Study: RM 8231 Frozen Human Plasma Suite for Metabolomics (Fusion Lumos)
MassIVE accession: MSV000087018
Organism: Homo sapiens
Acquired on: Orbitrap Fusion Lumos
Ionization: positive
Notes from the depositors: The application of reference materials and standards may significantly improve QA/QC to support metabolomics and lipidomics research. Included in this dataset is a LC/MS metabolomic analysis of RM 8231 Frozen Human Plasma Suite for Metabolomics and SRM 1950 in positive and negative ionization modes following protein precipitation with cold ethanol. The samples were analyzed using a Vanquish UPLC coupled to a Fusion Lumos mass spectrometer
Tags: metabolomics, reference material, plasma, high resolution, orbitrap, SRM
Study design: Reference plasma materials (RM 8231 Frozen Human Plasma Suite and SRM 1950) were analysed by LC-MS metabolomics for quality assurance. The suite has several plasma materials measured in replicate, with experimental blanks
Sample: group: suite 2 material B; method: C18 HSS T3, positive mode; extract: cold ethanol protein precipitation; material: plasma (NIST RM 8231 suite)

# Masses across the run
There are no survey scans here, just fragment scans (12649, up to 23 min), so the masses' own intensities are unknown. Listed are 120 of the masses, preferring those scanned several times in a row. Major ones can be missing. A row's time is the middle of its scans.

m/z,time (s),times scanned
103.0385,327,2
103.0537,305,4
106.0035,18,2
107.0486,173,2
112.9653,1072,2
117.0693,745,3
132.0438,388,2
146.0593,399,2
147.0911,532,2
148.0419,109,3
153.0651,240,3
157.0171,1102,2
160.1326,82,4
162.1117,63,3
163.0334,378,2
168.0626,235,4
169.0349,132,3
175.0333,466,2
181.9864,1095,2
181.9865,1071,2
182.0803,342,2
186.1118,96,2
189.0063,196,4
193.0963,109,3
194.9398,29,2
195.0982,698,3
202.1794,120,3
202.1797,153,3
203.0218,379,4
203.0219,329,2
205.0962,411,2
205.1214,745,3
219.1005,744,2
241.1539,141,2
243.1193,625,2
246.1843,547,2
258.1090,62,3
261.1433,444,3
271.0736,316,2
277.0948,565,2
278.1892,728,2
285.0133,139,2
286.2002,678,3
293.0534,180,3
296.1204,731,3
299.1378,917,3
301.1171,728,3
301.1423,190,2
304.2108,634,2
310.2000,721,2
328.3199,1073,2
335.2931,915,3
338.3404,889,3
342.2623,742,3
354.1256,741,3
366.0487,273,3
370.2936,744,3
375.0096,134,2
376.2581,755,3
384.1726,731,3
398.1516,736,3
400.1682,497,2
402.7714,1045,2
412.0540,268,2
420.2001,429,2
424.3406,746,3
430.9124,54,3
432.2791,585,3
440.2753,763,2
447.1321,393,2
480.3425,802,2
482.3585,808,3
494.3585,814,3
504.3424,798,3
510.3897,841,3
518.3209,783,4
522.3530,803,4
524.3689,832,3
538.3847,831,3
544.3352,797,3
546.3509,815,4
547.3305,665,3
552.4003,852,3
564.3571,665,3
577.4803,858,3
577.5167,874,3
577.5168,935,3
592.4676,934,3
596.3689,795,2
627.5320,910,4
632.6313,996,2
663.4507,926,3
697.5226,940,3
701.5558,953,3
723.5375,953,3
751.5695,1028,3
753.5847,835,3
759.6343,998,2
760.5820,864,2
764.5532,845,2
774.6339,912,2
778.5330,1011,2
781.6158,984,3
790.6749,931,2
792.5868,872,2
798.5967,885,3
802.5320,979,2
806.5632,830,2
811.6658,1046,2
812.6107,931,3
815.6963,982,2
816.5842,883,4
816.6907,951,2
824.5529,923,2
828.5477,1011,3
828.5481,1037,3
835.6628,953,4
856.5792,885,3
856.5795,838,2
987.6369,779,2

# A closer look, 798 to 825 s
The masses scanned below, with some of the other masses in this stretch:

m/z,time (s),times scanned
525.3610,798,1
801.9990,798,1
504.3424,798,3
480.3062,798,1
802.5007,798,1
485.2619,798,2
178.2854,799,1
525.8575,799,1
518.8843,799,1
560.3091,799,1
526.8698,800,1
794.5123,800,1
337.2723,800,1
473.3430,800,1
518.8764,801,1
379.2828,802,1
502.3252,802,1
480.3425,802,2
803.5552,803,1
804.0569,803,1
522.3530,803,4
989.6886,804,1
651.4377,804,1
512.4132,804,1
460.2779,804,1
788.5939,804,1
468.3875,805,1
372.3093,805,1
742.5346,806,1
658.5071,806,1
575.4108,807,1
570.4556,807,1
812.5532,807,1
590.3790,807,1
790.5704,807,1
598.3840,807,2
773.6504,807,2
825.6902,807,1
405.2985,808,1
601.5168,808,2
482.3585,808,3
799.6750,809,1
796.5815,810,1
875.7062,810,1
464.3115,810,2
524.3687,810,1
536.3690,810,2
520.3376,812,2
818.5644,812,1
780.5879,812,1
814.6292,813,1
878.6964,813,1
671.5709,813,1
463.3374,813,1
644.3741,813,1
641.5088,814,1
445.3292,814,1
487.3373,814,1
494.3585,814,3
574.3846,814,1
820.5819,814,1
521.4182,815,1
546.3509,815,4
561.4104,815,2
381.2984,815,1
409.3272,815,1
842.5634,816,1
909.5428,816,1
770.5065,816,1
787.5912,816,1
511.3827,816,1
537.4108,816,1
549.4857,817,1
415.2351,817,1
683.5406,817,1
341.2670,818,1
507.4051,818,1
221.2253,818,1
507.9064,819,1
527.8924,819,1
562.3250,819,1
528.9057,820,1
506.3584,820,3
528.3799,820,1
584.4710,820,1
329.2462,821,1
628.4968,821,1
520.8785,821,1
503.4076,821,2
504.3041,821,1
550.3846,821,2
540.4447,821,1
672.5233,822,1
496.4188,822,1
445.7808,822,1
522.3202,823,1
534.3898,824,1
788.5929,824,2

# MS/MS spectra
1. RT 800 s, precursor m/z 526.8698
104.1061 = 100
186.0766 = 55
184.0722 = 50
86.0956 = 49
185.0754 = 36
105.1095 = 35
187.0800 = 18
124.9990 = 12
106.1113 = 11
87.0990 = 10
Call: Small ions: 104.1061 C5H14NO+, 86.0956 C5H12N+.

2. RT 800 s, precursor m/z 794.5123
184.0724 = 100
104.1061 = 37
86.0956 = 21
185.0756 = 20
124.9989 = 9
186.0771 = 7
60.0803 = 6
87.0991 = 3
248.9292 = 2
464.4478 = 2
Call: Small ions: 104.1061 C5H14NO+, 86.0956 C5H12N+, 60.0803 C3H10N+.

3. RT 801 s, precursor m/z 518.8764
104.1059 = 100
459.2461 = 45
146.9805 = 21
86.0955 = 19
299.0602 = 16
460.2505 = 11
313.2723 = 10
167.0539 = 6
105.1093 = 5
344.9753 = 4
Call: Small ions: 104.1059 C5H14NO+, 86.0955 C5H12N+.

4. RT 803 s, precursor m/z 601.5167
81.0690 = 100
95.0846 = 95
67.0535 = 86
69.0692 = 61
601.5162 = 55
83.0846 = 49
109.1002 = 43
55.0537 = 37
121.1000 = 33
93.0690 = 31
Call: Ion formula C39H69O4+; adduct and structure open. Class: Glycerolipids.
Assigned peaks: 601.5162 = precursor; 121.1000 = C9H13+; 109.1002 = C8H13+; 95.0846 = C7H11+; 93.0690 = C7H9+; 83.0846 = C6H11+; 81.0690 = C6H9+; 69.0692 = C5H9+; 67.0535 = C5H7+; 55.0537 = C4H7+

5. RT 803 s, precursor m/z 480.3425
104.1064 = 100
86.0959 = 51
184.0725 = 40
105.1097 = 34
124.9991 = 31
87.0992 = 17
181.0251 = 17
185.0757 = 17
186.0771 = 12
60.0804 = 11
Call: Ion formula C24H51NO6P+; adduct and structure open. Class: Glycerophospholipids.
Assigned peaks: 184.0725 = C5H15NO4P+; 181.0251 = C5H10O5P+; 124.9991 = C2H6O4P+; 104.1064 = C5H14NO+; 86.0959 = C5H12N+; 60.0804 = C3H10N+

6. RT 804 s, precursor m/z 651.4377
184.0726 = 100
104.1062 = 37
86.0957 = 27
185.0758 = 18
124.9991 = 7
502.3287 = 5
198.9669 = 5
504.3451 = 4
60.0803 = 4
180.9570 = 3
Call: Small ions: 104.1062 C5H14NO+, 86.0957 C5H12N+.

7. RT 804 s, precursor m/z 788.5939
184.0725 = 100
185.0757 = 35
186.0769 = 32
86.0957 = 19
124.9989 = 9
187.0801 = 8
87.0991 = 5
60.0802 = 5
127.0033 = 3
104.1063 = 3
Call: Small ions: 86.0957 C5H12N+, 60.0802 C3H10N+.

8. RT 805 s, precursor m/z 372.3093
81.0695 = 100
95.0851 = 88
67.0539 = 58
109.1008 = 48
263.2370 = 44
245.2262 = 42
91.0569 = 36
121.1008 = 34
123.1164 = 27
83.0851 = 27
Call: C21H38O4, [M+NH4]+: MG 18:2 or an isomer (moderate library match). Compound class: monoacylglycerol.
Assigned peaks: 123.1164 = C9H15+; 121.1008 = C9H13+; 109.1008 = C8H13+; 95.0851 = C7H11+; 83.0851 = C6H11+; 81.0695 = C6H9+

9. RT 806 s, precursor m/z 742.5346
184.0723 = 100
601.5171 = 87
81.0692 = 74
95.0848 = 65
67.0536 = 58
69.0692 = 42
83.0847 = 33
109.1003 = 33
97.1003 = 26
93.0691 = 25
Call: Ion formula C41H77NO8P+; adduct and structure open. Class: Glycerophospholipids.
Assigned peaks: 184.0723 = C5H15NO4P+; 109.1003 = C8H13+; 97.1003 = C7H13+; 95.0848 = C7H11+; 93.0691 = C7H9+; 83.0847 = C6H11+; 81.0692 = C6H9+; 69.0692 = C5H9+; 67.0536 = C5H7+

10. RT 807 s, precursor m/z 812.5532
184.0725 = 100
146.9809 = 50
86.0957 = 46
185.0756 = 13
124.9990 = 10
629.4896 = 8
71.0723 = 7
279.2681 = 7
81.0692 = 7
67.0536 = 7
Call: Ion formula C46H80NNaO7P+; adduct and structure open. Class: Glycerophospholipids.
Assigned peaks: 629.4896 = C43H65O3+; 146.9809 = C2H5NaO4P+; 86.0957 = C5H12N+; 81.0692 = C6H9+; 67.0536 = C5H7+

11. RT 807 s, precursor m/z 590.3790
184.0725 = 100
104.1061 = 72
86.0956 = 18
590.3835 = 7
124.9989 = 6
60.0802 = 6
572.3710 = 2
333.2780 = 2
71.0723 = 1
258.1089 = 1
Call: Ion formula C30H57NO8P+; adduct and structure open. Class: Glycerophospholipids.
Assigned peaks: 590.3835 = precursor; 184.0725 = C5H15NO4P+; 124.9989 = C2H6O4P+; 104.1061 = C5H14NO+; 86.0956 = C5H12N+; 60.0802 = C3H10N+

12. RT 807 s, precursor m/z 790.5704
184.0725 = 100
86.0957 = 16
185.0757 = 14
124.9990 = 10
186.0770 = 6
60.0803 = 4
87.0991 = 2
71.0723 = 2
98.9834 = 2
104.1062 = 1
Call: ether phosphatidylcholine; PC O-38:7; C46H80NO7P; [M+H]+. Sum composition; the individual chains are not resolved.
Assigned peaks: 184.0725 = C5H15NO4P+; 124.9990 = C2H6O4P+; 86.0957 = C5H12N+

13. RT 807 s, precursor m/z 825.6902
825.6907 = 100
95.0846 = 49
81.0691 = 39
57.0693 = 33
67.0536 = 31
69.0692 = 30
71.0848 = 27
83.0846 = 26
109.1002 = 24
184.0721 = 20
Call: Small ions: 109.1002 C8H13+, 95.0846 C7H11+, 83.0846 C6H11+, 81.0691 C6H9+, 71.0848 C5H11+, 69.0692 C5H9+, 67.0536 C5H7+, 57.0693 C4H9+.

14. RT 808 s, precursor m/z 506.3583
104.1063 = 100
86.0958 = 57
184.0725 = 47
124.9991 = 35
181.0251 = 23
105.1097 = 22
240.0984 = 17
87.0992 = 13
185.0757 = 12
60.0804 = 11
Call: [M+H]+ of LPC O-18:2, C26H52NO6P.
Assigned peaks: 240.0984 = C8H19NO5P+; 184.0725 = C5H15NO4P+; 181.0251 = C5H10O5P+; 124.9991 = C2H6O4P+; 104.1063 = C5H14NO+; 86.0958 = C5H12N+; 60.0804 = C3H10N+

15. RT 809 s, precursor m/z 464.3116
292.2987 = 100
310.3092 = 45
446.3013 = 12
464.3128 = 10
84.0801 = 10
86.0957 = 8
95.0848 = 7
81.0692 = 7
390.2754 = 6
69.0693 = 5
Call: C23H47NO6P+; most likely C23H46NO6P as [M+H]+. No structure assigned. Class: Glycerophospholipids.
Assigned peaks: 464.3128 = precursor; 292.2987 = C20H38N+; 95.0848 = C7H11+; 86.0957 = C5H12N+; 84.0801 = C5H10N+; 81.0692 = C6H9+; 69.0693 = C5H9+
Possible structures for C23H46NO6P [M+H]+ (probability): CCCCCC=CCC=CCCCCCCCCNCCOP(=O)(O)OCC(O)CO (in silico) (0.13); other (0.87)

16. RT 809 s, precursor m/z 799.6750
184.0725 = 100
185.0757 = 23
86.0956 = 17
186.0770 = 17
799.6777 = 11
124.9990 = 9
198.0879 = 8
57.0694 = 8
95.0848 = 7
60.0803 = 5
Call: Small ions: 95.0848 C7H11+, 86.0956 C5H12N+, 57.0694 C4H9+.

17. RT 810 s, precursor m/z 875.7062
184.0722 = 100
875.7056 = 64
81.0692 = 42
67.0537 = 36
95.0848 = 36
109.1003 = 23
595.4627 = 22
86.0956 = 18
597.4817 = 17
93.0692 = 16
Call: Small ions: 109.1003 C8H13+, 95.0848 C7H11+, 93.0692 C7H9+, 86.0956 C5H12N+, 81.0692 C6H9+, 67.0537 C5H7+.

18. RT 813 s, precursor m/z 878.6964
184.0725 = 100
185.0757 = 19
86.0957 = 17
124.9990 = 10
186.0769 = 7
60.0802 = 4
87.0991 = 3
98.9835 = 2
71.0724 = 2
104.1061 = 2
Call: Level 3: PC O-44:5 | C52H96NO7P | [M+H]+. Only the total of carbons and double bonds is known.
Assigned peaks: 184.0725 = C5H15NO4P+; 124.9990 = C2H6O4P+; 86.0957 = C5H12N+

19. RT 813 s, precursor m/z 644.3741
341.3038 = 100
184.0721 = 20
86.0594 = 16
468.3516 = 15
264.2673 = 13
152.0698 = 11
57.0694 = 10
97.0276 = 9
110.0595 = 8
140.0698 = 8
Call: Ion formula C29H59NO12P+; adduct and structure open.

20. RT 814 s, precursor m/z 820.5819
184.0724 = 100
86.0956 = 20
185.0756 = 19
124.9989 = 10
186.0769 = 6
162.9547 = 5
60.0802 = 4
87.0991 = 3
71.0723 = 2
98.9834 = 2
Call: Ion formula C47H83NO8P+; adduct and structure open. Class: Glycerophospholipids.
Assigned peaks: 184.0724 = C5H15NO4P+; 124.9989 = C2H6O4P+; 86.0956 = C5H12N+; 60.0802 = C3H10N+

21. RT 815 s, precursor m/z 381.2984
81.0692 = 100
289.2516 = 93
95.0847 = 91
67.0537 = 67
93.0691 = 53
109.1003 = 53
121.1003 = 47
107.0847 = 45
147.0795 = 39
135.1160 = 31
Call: C23H41O4+; most likely C23H40O4 as [M+H]+. No structure assigned. Class: Glycerolipids.
Assigned peaks: 147.0795 = C10H11O+; 135.1160 = C10H15+; 121.1003 = C9H13+; 109.1003 = C8H13+; 107.0847 = C8H11+; 95.0847 = C7H11+; 93.0691 = C7H9+; 81.0692 = C6H9+; 67.0537 = C5H7+

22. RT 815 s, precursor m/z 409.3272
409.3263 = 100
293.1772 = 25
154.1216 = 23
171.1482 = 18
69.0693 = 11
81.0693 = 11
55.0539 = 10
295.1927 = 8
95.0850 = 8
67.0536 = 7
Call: Small ions: 171.1482 C9H19N2O+, 154.1216 C9H16NO+, 95.0850 C7H11+, 81.0693 C6H9+, 69.0693 C5H9+, 67.0536 C5H7+, 55.0539 C4H7+.

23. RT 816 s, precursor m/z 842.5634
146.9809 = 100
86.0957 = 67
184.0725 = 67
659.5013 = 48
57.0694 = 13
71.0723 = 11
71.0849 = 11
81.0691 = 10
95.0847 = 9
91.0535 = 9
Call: C47H82NNaO8P+; most likely C47H82NO8P as [M+Na]+. No structure assigned. Class: Glycerophospholipids.
Assigned peaks: 146.9809 = C2H5NaO4P+; 95.0847 = C7H11+; 91.0535 = C7H7+; 86.0957 = C5H12N+; 81.0691 = C6H9+; 71.0849 = C5H11+; 57.0694 = C4H9+

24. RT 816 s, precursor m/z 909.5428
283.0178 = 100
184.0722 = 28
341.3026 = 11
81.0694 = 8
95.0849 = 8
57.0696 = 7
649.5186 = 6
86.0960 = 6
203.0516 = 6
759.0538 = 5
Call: C47H83NaO13P+; most likely C47H83O13P as [M+Na]+. No structure assigned. Class: Glycerophospholipids.
Assigned peaks: 649.5186 = C36H73O9+; 341.3026 = C21H41O3+; 283.0178 = C6H13NaO9P+; 203.0516 = C6H12NaO6+; 95.0849 = C7H11+; 81.0694 = C6H9+; 57.0696 = C4H9+

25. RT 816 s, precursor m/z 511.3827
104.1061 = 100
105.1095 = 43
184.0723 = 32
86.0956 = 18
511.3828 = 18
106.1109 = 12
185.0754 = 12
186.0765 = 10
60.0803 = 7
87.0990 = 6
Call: Small ions: 104.1061 C5H14NO+, 86.0956 C5H12N+, 60.0803 C3H10N+.

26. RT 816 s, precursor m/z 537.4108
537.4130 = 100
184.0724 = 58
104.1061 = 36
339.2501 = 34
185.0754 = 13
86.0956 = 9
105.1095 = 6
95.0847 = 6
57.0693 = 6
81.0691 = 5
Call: Small ions: 104.1061 C5H14NO+, 95.0847 C7H11+, 86.0956 C5H12N+, 81.0691 C6H9+, 57.0693 C4H9+.

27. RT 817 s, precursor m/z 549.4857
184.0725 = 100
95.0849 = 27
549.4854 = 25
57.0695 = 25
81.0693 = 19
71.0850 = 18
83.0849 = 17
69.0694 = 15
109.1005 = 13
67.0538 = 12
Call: Small ions: 109.1005 C8H13+, 95.0849 C7H11+, 83.0849 C6H11+, 81.0693 C6H9+, 71.0850 C5H11+, 69.0694 C5H9+, 67.0538 C5H7+, 57.0695 C4H9+.

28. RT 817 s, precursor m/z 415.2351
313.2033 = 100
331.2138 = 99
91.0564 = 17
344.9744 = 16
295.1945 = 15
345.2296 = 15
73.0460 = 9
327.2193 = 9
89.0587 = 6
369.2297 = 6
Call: Candidate ion formulas, none certain: C19H35N4O4S+, score 0.36. Small ions: 89.0587 C4H9O2+.

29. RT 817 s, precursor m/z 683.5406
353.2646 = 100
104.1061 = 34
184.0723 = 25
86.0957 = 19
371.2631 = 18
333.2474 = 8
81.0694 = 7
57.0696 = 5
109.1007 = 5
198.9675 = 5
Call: Small ions: 104.1061 C5H14NO+, 86.0957 C5H12N+, 81.0694 C6H9+, 57.0696 C4H9+.

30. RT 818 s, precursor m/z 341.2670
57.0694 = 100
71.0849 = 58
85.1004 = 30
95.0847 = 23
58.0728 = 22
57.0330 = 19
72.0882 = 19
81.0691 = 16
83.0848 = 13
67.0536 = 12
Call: Ion formula probably C20H37O4+. This spectrum alone may not be enough to confirm it.
Assigned peaks: 95.0847 = C7H11+; 85.1004 = C6H13+; 83.0848 = C6H11+; 81.0691 = C6H9+; 71.0849 = C5H11+; 67.0536 = C5H7+; 57.0694 = C4H9+; 57.0330 = C3H5O+

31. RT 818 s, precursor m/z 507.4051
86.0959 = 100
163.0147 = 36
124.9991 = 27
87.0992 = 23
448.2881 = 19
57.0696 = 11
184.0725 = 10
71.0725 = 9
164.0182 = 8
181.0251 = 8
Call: Small ions: 86.0959 C5H12N+, 57.0696 C4H9+.

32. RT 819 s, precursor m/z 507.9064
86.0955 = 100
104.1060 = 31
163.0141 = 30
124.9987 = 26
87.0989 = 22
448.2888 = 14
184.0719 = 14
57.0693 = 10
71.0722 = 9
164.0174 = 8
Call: Small ions: 104.1060 C5H14NO+, 86.0955 C5H12N+, 57.0693 C4H9+.

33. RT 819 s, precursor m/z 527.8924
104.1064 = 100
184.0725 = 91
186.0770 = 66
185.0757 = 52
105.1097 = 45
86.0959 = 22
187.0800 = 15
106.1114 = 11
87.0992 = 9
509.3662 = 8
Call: Small ions: 104.1064 C5H14NO+, 86.0959 C5H12N+.

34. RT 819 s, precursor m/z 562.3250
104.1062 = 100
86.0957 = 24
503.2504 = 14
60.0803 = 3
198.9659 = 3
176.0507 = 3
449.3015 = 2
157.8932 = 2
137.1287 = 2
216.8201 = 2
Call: A weak lead: LPC 18:0, C26H54NO7P, [M+K]+.
Assigned peaks: 503.2504 = C23H45KO7P+; 104.1062 = C5H14NO+; 86.0957 = C5H12N+

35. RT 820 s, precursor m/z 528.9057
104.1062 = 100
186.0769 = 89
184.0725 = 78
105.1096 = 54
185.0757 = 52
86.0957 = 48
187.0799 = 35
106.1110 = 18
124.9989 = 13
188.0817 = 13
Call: Small ions: 104.1062 C5H14NO+, 86.0957 C5H12N+.

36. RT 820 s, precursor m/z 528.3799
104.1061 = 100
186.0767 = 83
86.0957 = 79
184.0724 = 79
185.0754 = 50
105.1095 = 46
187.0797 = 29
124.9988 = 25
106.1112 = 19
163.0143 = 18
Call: Small ions: 104.1061 C5H14NO+, 86.0957 C5H12N+.

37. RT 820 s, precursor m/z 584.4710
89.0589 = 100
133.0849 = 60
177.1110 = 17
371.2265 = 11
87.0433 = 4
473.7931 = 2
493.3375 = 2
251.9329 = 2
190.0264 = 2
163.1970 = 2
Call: [M+NH4]+ of C30H62O9; a weak lead is CCCCCCCCCCCCCCOCCOCCOCCOCCOCCOCCOCCOCCO or something close to it. Class: Organooxygen compounds.
Assigned peaks: 177.1110 = C8H17O4+; 133.0849 = C6H13O3+; 89.0589 = C4H9O2+; 87.0433 = C4H7O2+

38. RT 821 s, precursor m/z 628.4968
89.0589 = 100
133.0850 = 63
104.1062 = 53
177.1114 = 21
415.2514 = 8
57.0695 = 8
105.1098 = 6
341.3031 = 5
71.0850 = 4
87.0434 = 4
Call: Ion formula probably C32H70NO10+.
Assigned peaks: 415.2514 = C18H39O10+; 341.3031 = C21H41O3+; 177.1114 = C8H17O4+; 133.0850 = C6H13O3+; 89.0589 = C4H9O2+; 87.0434 = C4H7O2+; 71.0850 = C5H11+; 57.0695 = C4H9+

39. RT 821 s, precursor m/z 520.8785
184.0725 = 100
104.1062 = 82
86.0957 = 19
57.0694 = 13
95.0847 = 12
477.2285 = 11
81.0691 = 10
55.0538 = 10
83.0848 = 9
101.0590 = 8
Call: Small ions: 104.1062 C5H14NO+, 101.0590 C5H9O2+, 95.0847 C7H11+, 86.0957 C5H12N+, 83.0848 C6H11+, 81.0691 C6H9+, 57.0694 C4H9+, 55.0538 C4H7+.

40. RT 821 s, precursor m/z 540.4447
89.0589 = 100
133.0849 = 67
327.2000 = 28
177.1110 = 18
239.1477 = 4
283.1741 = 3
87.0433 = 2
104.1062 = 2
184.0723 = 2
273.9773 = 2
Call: [M+NH4]+ of C28H58O8; a weak lead is CCCCCCCCCCCCCCOCCOCCOCCOCCOCCOCCOCCO or something close to it. Class: Organooxygen compounds.

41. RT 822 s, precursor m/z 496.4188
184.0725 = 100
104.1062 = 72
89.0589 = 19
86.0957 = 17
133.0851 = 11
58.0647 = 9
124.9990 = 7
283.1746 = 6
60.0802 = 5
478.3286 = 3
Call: Small ions: 133.0851 C6H13O3+, 104.1062 C5H14NO+, 89.0589 C4H9O2+, 86.0957 C5H12N+, 60.0802 C3H10N+, 58.0647 C3H8N+.

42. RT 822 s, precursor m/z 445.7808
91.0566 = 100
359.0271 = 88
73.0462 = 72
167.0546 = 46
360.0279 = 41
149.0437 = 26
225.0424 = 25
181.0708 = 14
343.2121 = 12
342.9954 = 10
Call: Reads as siloxane background ion.

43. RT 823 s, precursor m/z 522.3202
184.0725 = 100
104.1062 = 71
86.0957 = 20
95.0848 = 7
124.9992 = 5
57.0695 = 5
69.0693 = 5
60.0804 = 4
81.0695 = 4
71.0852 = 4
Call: Small ions: 104.1062 C5H14NO+, 95.0848 C7H11+, 86.0957 C5H12N+.

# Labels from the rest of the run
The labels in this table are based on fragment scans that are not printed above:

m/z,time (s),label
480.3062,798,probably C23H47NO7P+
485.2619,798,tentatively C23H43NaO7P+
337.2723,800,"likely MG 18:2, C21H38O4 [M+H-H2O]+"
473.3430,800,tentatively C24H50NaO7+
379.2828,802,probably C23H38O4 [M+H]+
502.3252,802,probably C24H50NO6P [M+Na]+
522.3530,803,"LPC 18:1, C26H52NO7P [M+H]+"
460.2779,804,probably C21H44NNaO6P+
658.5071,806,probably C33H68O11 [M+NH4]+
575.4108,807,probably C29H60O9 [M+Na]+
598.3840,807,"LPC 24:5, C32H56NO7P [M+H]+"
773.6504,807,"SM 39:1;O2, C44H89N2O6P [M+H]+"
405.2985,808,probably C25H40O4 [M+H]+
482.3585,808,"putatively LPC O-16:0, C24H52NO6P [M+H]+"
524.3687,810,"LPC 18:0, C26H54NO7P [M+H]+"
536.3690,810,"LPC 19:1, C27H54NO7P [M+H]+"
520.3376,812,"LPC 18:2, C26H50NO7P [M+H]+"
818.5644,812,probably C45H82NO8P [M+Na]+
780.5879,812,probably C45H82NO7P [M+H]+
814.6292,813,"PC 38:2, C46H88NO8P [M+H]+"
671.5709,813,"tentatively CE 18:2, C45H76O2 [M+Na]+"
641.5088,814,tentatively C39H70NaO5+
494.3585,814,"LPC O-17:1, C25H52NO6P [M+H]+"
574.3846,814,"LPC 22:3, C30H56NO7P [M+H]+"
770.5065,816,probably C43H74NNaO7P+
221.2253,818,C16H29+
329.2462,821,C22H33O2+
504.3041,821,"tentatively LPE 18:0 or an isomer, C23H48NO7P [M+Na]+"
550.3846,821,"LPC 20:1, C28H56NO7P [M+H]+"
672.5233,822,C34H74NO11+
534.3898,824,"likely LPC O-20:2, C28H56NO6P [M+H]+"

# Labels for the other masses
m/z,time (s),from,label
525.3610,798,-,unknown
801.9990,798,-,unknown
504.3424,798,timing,probably [M+H-H2O]+ of the molecule that gives 522.3530 (LPC 18:1)
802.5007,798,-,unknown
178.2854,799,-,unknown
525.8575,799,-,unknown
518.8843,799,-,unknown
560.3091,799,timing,probably [M+K]+ of the molecule that gives 522.3530 (LPC 18:1)
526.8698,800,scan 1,unknown
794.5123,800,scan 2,unknown
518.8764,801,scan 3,unknown
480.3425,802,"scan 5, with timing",probably [M+H]+ of the molecule that gives 502.3252 (C24H50NO6P)
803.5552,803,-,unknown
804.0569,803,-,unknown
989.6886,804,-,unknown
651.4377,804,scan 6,unknown
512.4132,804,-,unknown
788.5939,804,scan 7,unknown
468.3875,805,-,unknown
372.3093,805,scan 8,"tentatively MG 18:2 or an isomer, C21H38O4 [M+NH4]+"
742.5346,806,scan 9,C41H77NO8P+
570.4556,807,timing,probably [M+NH4]+ of the molecule that gives 575.4108 (C29H60O9)
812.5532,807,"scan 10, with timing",probably [M+Na]+ of the molecule that gives 790.5704 (PC O-38:7)
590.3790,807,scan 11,C30H57NO8P+
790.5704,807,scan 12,"PC O-38:7, C46H80NO7P [M+H]+"
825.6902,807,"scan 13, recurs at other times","unknown (perhaps background, or a peak's tail)"
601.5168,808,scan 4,C39H69O4+
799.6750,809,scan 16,unknown
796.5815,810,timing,probably [M+H]+ of the molecule that gives 818.5644 (C45H82NO8P)
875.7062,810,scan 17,unknown
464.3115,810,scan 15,probably C23H46NO6P [M+H]+
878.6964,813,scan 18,"PC O-44:5, C52H96NO7P [M+H]+"
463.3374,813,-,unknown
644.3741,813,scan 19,probably C29H59NO12P+
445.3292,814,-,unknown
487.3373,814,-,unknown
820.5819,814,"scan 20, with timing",probably [M+H]+ of the molecule that gives 842.5634 (C47H82NO8P)
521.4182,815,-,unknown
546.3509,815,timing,probably [M+Na]+ of the molecule that gives 524.3687 (LPC 18:0)
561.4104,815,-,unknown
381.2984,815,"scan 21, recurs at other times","probably C23H40O4 [M+H]+ (perhaps background, or a peak's tail)"
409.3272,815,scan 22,unknown
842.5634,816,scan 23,probably C47H82NO8P [M+Na]+
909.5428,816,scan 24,probably C47H83O13P [M+Na]+
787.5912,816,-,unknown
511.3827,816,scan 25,unknown
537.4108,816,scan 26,unknown
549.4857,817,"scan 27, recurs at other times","unknown (perhaps background, or a peak's tail)"
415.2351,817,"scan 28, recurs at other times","unknown (perhaps background, or a peak's tail)"
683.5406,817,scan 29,unknown
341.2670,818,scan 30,tentatively C20H37O4+
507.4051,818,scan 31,unknown
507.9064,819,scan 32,unknown
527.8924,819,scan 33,unknown
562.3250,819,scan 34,"tentatively LPC 18:0, C26H54NO7P [M+K]+"
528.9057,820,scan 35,unknown
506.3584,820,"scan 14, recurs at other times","LPC O-18:2, C26H52NO6P [M+H]+ (perhaps background, or a peak's tail)"
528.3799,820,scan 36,unknown
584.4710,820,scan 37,"tentatively CCCCCCCCCCCCCCOCCOCCOCCOCCOCCOCCOCCOCCO or an isomer, C30H62O9 [M+NH4]+, usually a lab contaminant"
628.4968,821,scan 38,tentatively C32H70NO10+
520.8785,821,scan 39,unknown
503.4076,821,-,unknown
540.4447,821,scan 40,"tentatively CCCCCCCCCCCCCCOCCOCCOCCOCCOCCOCCOCCO or an isomer, C28H58O8 [M+NH4]+, usually a lab contaminant"
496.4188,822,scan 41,unknown
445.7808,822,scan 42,probably a siloxane background ion
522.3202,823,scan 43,unknown
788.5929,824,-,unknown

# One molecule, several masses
- At 802 s, 2 masses probably come from one molecule, C24H50NO6P: 502.3252 [M+Na]+ and 480.3425 [M+H]+.
- At 803 s, 3 masses probably come from one molecule, LPC 18:1 (C26H52NO7P): 522.3530 [M+H]+, 560.3091 [M+K]+ and 504.3424 [M+H-H2O]+.
- At 807 s, 2 masses probably come from one molecule, C29H60O9: 575.4108 [M+Na]+ and 570.4556 [M+NH4]+.
- At 807 s, 2 masses probably come from one molecule, PC O-38:7 (C46H80NO7P): 790.5704 [M+H]+ and 812.5532 [M+Na]+.
- At 810 s, 2 masses probably come from one molecule, LPC 18:0 (C26H54NO7P): 524.3687 [M+H]+ and 546.3509 [M+Na]+.
- At 812 s, 2 masses probably come from one molecule, C45H82NO8P: 818.5644 [M+Na]+ and 796.5815 [M+H]+.
- At 816 s, 2 masses probably come from one molecule, C47H82NO8P: 842.5634 [M+Na]+ and 820.5819 [M+H]+.